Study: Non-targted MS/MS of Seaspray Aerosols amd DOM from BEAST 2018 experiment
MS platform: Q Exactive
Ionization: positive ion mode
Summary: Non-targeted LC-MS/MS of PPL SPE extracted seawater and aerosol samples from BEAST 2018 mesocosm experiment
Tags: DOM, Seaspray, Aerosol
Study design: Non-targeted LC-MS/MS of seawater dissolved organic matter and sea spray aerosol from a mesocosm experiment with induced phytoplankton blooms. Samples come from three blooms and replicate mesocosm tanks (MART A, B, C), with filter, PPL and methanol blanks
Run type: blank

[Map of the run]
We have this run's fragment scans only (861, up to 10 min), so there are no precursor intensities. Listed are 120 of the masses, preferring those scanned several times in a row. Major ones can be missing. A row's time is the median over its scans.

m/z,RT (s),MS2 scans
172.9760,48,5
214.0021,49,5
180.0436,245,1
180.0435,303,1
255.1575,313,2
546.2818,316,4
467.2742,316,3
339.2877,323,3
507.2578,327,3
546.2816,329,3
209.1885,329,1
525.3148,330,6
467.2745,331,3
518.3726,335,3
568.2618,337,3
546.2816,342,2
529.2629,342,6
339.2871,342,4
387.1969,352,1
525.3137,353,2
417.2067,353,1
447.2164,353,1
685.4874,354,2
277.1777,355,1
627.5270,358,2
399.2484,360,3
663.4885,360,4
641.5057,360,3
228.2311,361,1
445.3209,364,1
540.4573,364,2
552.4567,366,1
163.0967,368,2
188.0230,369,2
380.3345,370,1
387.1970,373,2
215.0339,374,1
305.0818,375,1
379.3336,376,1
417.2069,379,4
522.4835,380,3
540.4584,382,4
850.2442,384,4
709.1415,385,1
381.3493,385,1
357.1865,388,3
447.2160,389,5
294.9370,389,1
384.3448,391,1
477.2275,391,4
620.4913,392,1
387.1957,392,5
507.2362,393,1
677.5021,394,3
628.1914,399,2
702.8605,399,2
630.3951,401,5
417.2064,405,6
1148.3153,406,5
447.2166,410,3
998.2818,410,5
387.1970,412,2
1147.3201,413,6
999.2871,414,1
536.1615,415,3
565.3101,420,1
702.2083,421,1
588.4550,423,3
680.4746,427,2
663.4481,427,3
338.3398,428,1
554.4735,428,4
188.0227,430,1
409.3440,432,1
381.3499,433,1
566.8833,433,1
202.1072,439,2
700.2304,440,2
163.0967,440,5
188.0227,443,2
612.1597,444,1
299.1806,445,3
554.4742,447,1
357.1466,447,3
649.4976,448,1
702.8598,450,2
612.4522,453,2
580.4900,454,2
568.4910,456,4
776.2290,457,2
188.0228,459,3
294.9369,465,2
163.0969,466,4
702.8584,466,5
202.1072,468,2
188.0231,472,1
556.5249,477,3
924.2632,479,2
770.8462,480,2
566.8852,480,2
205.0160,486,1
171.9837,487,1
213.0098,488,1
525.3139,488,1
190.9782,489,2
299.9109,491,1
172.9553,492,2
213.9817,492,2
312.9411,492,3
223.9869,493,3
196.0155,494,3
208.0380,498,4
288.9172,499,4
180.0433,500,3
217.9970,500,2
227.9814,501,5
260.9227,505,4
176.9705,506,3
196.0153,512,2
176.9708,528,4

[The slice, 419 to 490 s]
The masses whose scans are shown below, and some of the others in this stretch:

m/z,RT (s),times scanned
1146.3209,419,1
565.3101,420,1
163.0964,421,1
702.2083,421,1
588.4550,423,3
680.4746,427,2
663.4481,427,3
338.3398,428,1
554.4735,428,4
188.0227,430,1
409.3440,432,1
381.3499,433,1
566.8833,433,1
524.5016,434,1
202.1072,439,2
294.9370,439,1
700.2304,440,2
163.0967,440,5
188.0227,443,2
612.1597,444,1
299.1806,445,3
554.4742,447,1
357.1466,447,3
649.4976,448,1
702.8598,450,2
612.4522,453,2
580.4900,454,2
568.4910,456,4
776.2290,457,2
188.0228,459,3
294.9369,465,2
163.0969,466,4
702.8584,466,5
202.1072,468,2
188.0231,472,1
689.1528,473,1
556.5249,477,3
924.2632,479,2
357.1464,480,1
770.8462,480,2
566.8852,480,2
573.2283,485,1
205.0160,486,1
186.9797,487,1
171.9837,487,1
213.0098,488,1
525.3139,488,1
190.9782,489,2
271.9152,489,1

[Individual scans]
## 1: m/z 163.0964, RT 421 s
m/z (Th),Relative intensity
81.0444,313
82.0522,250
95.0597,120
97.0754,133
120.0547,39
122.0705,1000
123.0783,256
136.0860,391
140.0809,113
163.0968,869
Ion formula C8H11N4+; adduct and structure open.
Peaks: 81.0444 C4H5N2+ (loss of C4H6N2); 95.0597 C5H7N2+ (loss of C3H4N2); 97.0754 C5H9N2+ (loss of C3H2N2); 122.0705 C6H8N3+ (loss of C2H3N); 123.0783 C6H9N3+•; 136.0860 C7H10N3+ (loss of HCN); 163.0968 precursor

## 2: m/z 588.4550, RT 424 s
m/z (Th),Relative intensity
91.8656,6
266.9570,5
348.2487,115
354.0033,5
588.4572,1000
Best ion formula, uncertain: C34H63NNaO5+.
Peaks: 348.2487 C19H35NNaO3+; 588.4572 precursor
Candidates for C34H63NO5 [M+Na]+, with the chance of each: 0.33 CC(C)CCCCCCCC=CCCC(=O)OC(CCCCCCCCCCCC(C)C)CC(=O)NCC(=O)O; 0.67 other

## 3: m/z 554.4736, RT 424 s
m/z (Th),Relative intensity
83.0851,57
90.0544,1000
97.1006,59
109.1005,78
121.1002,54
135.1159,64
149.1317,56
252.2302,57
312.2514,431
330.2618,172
Likely formula C33H63NO5 ([M+H]+, ion C33H64NO5+). Likely class: Carboxylic acids and derivatives.
Peaks: 83.0851 C6H11+; 90.0544 C3H8NO2+; 97.1006 C7H13+; 109.1005 C8H13+; 121.1002 C9H13+; 135.1159 C10H15+; 149.1317 C11H17+; 252.2302 C16H30NO+; 312.2514 C18H34NO3+; 330.2618 C18H36NO4+
Candidates for C33H63NO5 [M+H]+, with the chance of each: 0.21 COC(=O)CNC(=O)CC(CCCCCCCCCC(C)C)OC(=O)CCCCCCCCCCCC(C)C (in silico); 0.79 other

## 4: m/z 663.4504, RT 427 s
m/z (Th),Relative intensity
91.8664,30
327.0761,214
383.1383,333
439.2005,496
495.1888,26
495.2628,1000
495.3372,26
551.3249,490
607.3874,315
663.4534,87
[M+H]+, C42H63O4P, CC(C)(C)c1ccc(OP(=O)(Oc2ccc(C(C)(C)C)cc2C(C)(C)C)Oc2ccc(C(C)(C)C)cc2C(C)(C)C)c(C(C)(C)C)c1, Tris(2,4-di-tert-butylphenyl)phosphate [level 2].
Peaks: 383.1383 C22H24O4P+; 439.2005 C26H32O4P+; 495.2628 C30H40O4P+; 551.3249 C34H48O4P+; 607.3874 C38H56O4P+ (loss of C4H8); 663.4534 precursor

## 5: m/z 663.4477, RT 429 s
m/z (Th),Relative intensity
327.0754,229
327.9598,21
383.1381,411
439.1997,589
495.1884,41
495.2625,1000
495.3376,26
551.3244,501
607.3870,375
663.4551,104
Neutral formula C42H63O4P ([M+H]+); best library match Tris(2,4-di-tert-butylphenyl)phosphate, SMILES CC(C)(C)c1ccc(OP(=O)(Oc2ccc(C(C)(C)C)cc2C(C)(C)C)Oc2ccc(C(C)(C)C)cc2C(C)(C)C)c(C(C)(C)C)c1.
Peaks: 383.1381 C22H24O4P+; 439.1997 C26H32O4P+; 495.2625 C30H40O4P+; 551.3244 C34H48O4P+; 607.3870 C38H56O4P+ (loss of C4H8); 663.4551 precursor

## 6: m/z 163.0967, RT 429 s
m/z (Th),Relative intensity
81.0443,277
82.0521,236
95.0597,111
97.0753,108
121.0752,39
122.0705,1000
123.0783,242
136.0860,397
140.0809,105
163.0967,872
Ion formula C8H11N4+; adduct and structure open.
Peaks: 81.0443 C4H5N2+ (loss of C4H6N2); 95.0597 C5H7N2+ (loss of C3H4N2); 97.0753 C5H9N2+ (loss of C3H2N2); 122.0705 C6H8N3+ (loss of C2H3N); 123.0783 C6H9N3+•; 136.0860 C7H10N3+ (loss of HCN); 163.0967 precursor

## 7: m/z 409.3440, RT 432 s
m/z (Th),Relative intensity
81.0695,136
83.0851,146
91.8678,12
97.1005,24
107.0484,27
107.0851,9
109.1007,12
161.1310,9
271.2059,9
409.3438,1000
Tentatively CCC(C=CC(C)C1CCC2C3C(=O)C=C4C=CCCC4(C)C3CCC12C)C(C)C or a related isomer (C29H44O, [M+H]+).
Peaks: 81.0695 C6H9+; 83.0851 C6H11+; 97.1005 C7H13+; 107.0484 C7H7O+; 107.0851 C8H11+; 109.1007 C8H13+; 161.1310 C12H17+; 271.2059 C19H27O+; 409.3438 precursor
Candidates for C29H44O [M+H]+, with the chance of each: 0.43 CCC(C=CC(C)C1CCC2C3C(=O)C=C4C=CCCC4(C)C3CCC12C)C(C)C; 0.16 CCC(C=CC(C)C1CCC2C3CC(=O)C4=CC=CCC4(C)C3CCC12C)C(C)C; 0.41 other

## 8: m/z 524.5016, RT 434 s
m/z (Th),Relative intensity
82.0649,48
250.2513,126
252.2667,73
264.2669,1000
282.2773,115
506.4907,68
Level 3: Cer 18:1;O2/15:0 | C33H65NO3 | [M+H]+.
Peaks: 82.0649 C5H8N+; 250.2513 C17H32N+; 252.2667 C17H34N+; 264.2669 C18H34N+; 282.2773 C18H36NO+; 506.4907 C33H64NO2+ (loss of H2O)

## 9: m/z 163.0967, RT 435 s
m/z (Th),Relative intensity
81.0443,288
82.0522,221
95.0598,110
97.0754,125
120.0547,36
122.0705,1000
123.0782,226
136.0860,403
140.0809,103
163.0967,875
Ion formula C8H11N4+; adduct and structure open.
Peaks: 81.0443 C4H5N2+ (loss of C4H6N2); 95.0598 C5H7N2+ (loss of C3H4N2); 97.0754 C5H9N2+ (loss of C3H2N2); 122.0705 C6H8N3+ (loss of C2H3N); 123.0782 C6H9N3+•; 136.0860 C7H10N3+ (loss of HCN); 163.0967 precursor

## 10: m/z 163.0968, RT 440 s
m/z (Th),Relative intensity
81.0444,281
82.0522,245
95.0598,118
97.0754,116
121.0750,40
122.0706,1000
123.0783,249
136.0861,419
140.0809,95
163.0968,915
Ion formula C8H11N4+; adduct and structure open.
Peaks: 81.0444 C4H5N2+ (loss of C4H6N2); 95.0598 C5H7N2+ (loss of C3H4N2); 97.0754 C5H9N2+ (loss of C3H2N2); 121.0750 C7H9N2+ (loss of CH2N2); 122.0706 C6H8N3+ (loss of C2H3N); 123.0783 C6H9N3+•; 136.0861 C7H10N3+ (loss of HCN); 163.0968 precursor

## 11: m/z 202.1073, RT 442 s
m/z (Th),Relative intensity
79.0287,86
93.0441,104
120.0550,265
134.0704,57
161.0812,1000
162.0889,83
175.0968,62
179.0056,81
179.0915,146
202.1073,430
Ion formula C10H12N5+; adduct and structure open.
Peaks: 79.0287 C4H3N2+; 93.0441 C5H5N2+; 120.0550 C6H6N3+ (loss of C4H6N2); 134.0704 C7H8N3+ (loss of C3H4N2); 161.0812 C8H9N4+ (loss of C2H3N); 175.0968 C9H11N4+ (loss of HCN); 202.1073 precursor

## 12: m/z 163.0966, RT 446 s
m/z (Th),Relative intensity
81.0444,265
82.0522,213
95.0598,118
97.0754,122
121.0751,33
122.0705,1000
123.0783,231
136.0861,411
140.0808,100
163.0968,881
Ion formula C8H11N4+; adduct and structure open.
Peaks: 81.0444 C4H5N2+ (loss of C4H6N2); 95.0598 C5H7N2+ (loss of C3H4N2); 97.0754 C5H9N2+ (loss of C3H2N2); 122.0705 C6H8N3+ (loss of C2H3N); 123.0783 C6H9N3+•; 136.0861 C7H10N3+ (loss of HCN); 163.0968 precursor

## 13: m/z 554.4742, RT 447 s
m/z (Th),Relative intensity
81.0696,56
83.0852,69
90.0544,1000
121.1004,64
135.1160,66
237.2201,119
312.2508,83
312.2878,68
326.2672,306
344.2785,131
Likely formula C33H63NO5 ([M+H]+, ion C33H64NO5+).
Peaks: 81.0696 C6H9+; 83.0852 C6H11+; 90.0544 C3H8NO2+; 121.1004 C9H13+; 135.1160 C10H15+; 237.2201 C16H29O+; 312.2508 C18H34NO3+; 312.2878 C19H38NO2+; 326.2672 C19H36NO3+; 344.2785 C19H38NO4+

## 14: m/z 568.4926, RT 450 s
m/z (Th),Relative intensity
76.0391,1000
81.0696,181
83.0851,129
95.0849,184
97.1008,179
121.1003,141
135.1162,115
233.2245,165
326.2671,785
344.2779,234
Likely formula C34H65NO5 ([M+H]+, ion C34H66NO5+).
Peaks: 76.0391 C2H6NO2+; 81.0696 C6H9+; 83.0851 C6H11+; 95.0849 C7H11+; 97.1008 C7H13+; 121.1003 C9H13+; 135.1162 C10H15+; 233.2245 C17H29+; 326.2671 C19H36NO3+; 344.2779 C19H38NO4+
Candidates for C34H65NO5 [M+H]+, with the chance of each: 0.48 CC(C)CCCCCCCCCCCC(=O)OC(CCCCCCCCCCCC(C)C)CC(=O)NCC(=O)O; 0.52 other

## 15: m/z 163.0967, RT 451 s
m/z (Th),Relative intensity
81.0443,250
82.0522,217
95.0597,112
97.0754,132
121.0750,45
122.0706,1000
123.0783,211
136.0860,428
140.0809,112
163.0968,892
Ion formula C8H11N4+; adduct and structure open.
Peaks: 81.0443 C4H5N2+ (loss of C4H6N2); 95.0597 C5H7N2+ (loss of C3H4N2); 97.0754 C5H9N2+ (loss of C3H2N2); 121.0750 C7H9N2+ (loss of CH2N2); 122.0706 C6H8N3+ (loss of C2H3N); 123.0783 C6H9N3+•; 136.0860 C7H10N3+ (loss of HCN); 163.0968 precursor

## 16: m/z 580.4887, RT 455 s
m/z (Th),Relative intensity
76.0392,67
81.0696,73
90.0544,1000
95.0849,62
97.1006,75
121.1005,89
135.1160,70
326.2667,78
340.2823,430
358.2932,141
Likely formula C35H65NO5 ([M+H]+, ion C35H66NO5+).
Peaks: 76.0392 C2H6NO2+; 81.0696 C6H9+; 90.0544 C3H8NO2+; 95.0849 C7H11+; 97.1006 C7H13+; 121.1005 C9H13+; 135.1160 C10H15+; 326.2667 C19H36NO3+; 340.2823 C20H38NO3+; 358.2932 C20H40NO4+
Candidates for C35H65NO5 [M+H]+, with the chance of each: 0.46 COC(=O)CNC(=O)CC(CCCCCCCCCCCC(C)C)OC(=O)CCC=CCCCCCCCC(C)C; 0.54 other

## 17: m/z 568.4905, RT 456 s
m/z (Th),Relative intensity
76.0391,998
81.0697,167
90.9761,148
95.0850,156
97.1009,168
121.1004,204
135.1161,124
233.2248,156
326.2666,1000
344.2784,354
Likely formula C34H65NO5 ([M+H]+, ion C34H66NO5+).
Peaks: 76.0391 C2H6NO2+; 81.0697 C6H9+; 95.0850 C7H11+; 97.1009 C7H13+; 121.1004 C9H13+; 135.1161 C10H15+; 233.2248 C17H29+; 326.2666 C19H36NO3+; 344.2784 C19H38NO4+
Candidates for C34H65NO5 [M+H]+, with the chance of each: 0.48 CC(C)CCCCCCCCCCCC(=O)OC(CCCCCCCCCCCC(C)C)CC(=O)NCC(=O)O; 0.52 other

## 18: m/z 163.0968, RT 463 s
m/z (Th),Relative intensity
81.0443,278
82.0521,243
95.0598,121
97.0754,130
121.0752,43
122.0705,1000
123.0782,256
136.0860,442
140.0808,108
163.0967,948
Ion formula C8H11N4+; adduct and structure open.
Peaks: 81.0443 C4H5N2+ (loss of C4H6N2); 95.0598 C5H7N2+ (loss of C3H4N2); 97.0754 C5H9N2+ (loss of C3H2N2); 121.0752 C7H9N2+ (loss of CH2N2); 122.0705 C6H8N3+ (loss of C2H3N); 123.0782 C6H9N3+•; 136.0860 C7H10N3+ (loss of HCN); 163.0967 precursor

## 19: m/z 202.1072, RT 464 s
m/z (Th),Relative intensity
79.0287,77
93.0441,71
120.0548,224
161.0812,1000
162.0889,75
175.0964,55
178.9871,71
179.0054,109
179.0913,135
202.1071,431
Ion formula C10H12N5+; adduct and structure open.
Peaks: 79.0287 C4H3N2+; 93.0441 C5H5N2+; 120.0548 C6H6N3+ (loss of C4H6N2); 161.0812 C8H9N4+ (loss of C2H3N); 175.0964 C9H11N4+ (loss of HCN); 202.1071 precursor

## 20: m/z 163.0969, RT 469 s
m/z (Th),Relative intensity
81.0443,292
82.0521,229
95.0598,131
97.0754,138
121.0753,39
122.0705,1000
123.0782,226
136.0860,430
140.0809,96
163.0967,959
Ion formula C8H11N4+; adduct and structure open.
Peaks: 81.0443 C4H5N2+ (loss of C4H6N2); 95.0598 C5H7N2+ (loss of C3H4N2); 97.0754 C5H9N2+ (loss of C3H2N2); 122.0705 C6H8N3+ (loss of C2H3N); 123.0782 C6H9N3+•; 136.0860 C7H10N3+ (loss of HCN); 163.0967 precursor

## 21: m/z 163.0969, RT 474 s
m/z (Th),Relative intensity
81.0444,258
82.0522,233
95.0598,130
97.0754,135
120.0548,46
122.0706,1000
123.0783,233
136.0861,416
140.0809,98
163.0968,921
Ion formula C8H11N4+; adduct and structure open.
Peaks: 81.0444 C4H5N2+ (loss of C4H6N2); 95.0598 C5H7N2+ (loss of C3H4N2); 97.0754 C5H9N2+ (loss of C3H2N2); 120.0548 C6H6N3+ (loss of C2H5N); 122.0706 C6H8N3+ (loss of C2H3N); 123.0783 C6H9N3+•; 136.0861 C7H10N3+ (loss of HCN); 163.0968 precursor

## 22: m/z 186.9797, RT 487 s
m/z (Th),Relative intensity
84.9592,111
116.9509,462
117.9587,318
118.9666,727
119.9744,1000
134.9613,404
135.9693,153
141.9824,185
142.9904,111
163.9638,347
Reads as inorganic or metal-containing ion.

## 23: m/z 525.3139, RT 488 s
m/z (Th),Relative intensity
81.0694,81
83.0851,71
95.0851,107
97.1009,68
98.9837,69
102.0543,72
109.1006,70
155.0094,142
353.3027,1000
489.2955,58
Likely formula C25H49O9P ([M+H]+, ion C25H50O9P+).
Peaks: 81.0694 C6H9+; 83.0851 C6H11+; 95.0851 C7H11+; 97.1009 C7H13+; 98.9837 H4O4P+; 109.1006 C8H13+; 155.0094 C3H8O5P+; 353.3027 C22H41O3+; 489.2955 C25H46O7P+ (loss of 2 H2O)

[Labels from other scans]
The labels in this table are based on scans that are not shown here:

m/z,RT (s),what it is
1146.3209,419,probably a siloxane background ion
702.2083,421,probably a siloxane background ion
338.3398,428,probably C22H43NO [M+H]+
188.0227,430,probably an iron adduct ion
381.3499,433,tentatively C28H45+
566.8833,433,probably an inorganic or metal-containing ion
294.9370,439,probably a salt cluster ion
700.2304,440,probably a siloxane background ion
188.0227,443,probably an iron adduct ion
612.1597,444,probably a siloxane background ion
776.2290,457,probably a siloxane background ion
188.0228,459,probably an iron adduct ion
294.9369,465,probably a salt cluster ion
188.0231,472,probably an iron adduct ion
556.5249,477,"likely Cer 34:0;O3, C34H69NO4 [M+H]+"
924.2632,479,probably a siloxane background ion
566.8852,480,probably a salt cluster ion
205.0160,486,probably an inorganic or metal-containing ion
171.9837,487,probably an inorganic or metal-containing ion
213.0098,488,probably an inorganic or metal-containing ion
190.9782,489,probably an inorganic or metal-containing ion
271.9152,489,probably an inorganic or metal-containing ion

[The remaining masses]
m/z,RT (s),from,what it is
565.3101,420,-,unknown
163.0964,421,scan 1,C8H11N4+
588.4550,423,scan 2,tentatively C34H63NNaO5+
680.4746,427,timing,"probably [M+NH4]+ of the molecule that gives 663.4481 (putatively Tris(2,4-di-tert-butylphenyl)phosphate), usually a lab contaminant"
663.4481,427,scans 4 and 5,"putatively Tris(2,4-di-tert-butylphenyl)phosphate, C42H63O4P [M+H]+, usually a lab contaminant"
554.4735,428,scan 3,probably C33H63NO5 [M+H]+
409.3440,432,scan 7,"tentatively CCC(C=CC(C)C1CCC2C3C(=O)C=C4C=CCCC4(C)C3CCC12C)C(C)C or an isomer, C29H44O [M+H]+"
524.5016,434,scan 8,"Cer 18:1;O2/15:0, C33H65NO3 [M+H]+"
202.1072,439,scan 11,C10H12N5+
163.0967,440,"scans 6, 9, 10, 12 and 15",C8H11N4+
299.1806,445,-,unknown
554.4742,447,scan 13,probably C33H63NO5 [M+H]+
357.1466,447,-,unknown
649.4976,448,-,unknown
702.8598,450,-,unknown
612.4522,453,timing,probably [M+2Na-H]+ of the molecule that gives 568.4910 (C34H65NO5)
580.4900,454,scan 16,probably C35H65NO5 [M+H]+
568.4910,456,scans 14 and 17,probably C34H65NO5 [M+H]+
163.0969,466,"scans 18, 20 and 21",C8H11N4+
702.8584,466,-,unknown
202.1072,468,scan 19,C10H12N5+
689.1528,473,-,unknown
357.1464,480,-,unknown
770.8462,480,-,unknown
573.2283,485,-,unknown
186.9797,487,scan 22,probably an inorganic or metal-containing ion
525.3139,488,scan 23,probably C25H49O9P [M+H]+

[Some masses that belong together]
- At 427 s, 2 masses probably come from one molecule, putatively Tris(2,4-di-tert-butylphenyl)phosphate (C42H63O4P), usually a lab contaminant: 663.4481 [M+H]+ and 680.4746 [M+NH4]+.
- At 456 s, 2 masses probably come from one molecule, C34H65NO5: 568.4910 [M+H]+ and 612.4522 [M+2Na-H]+.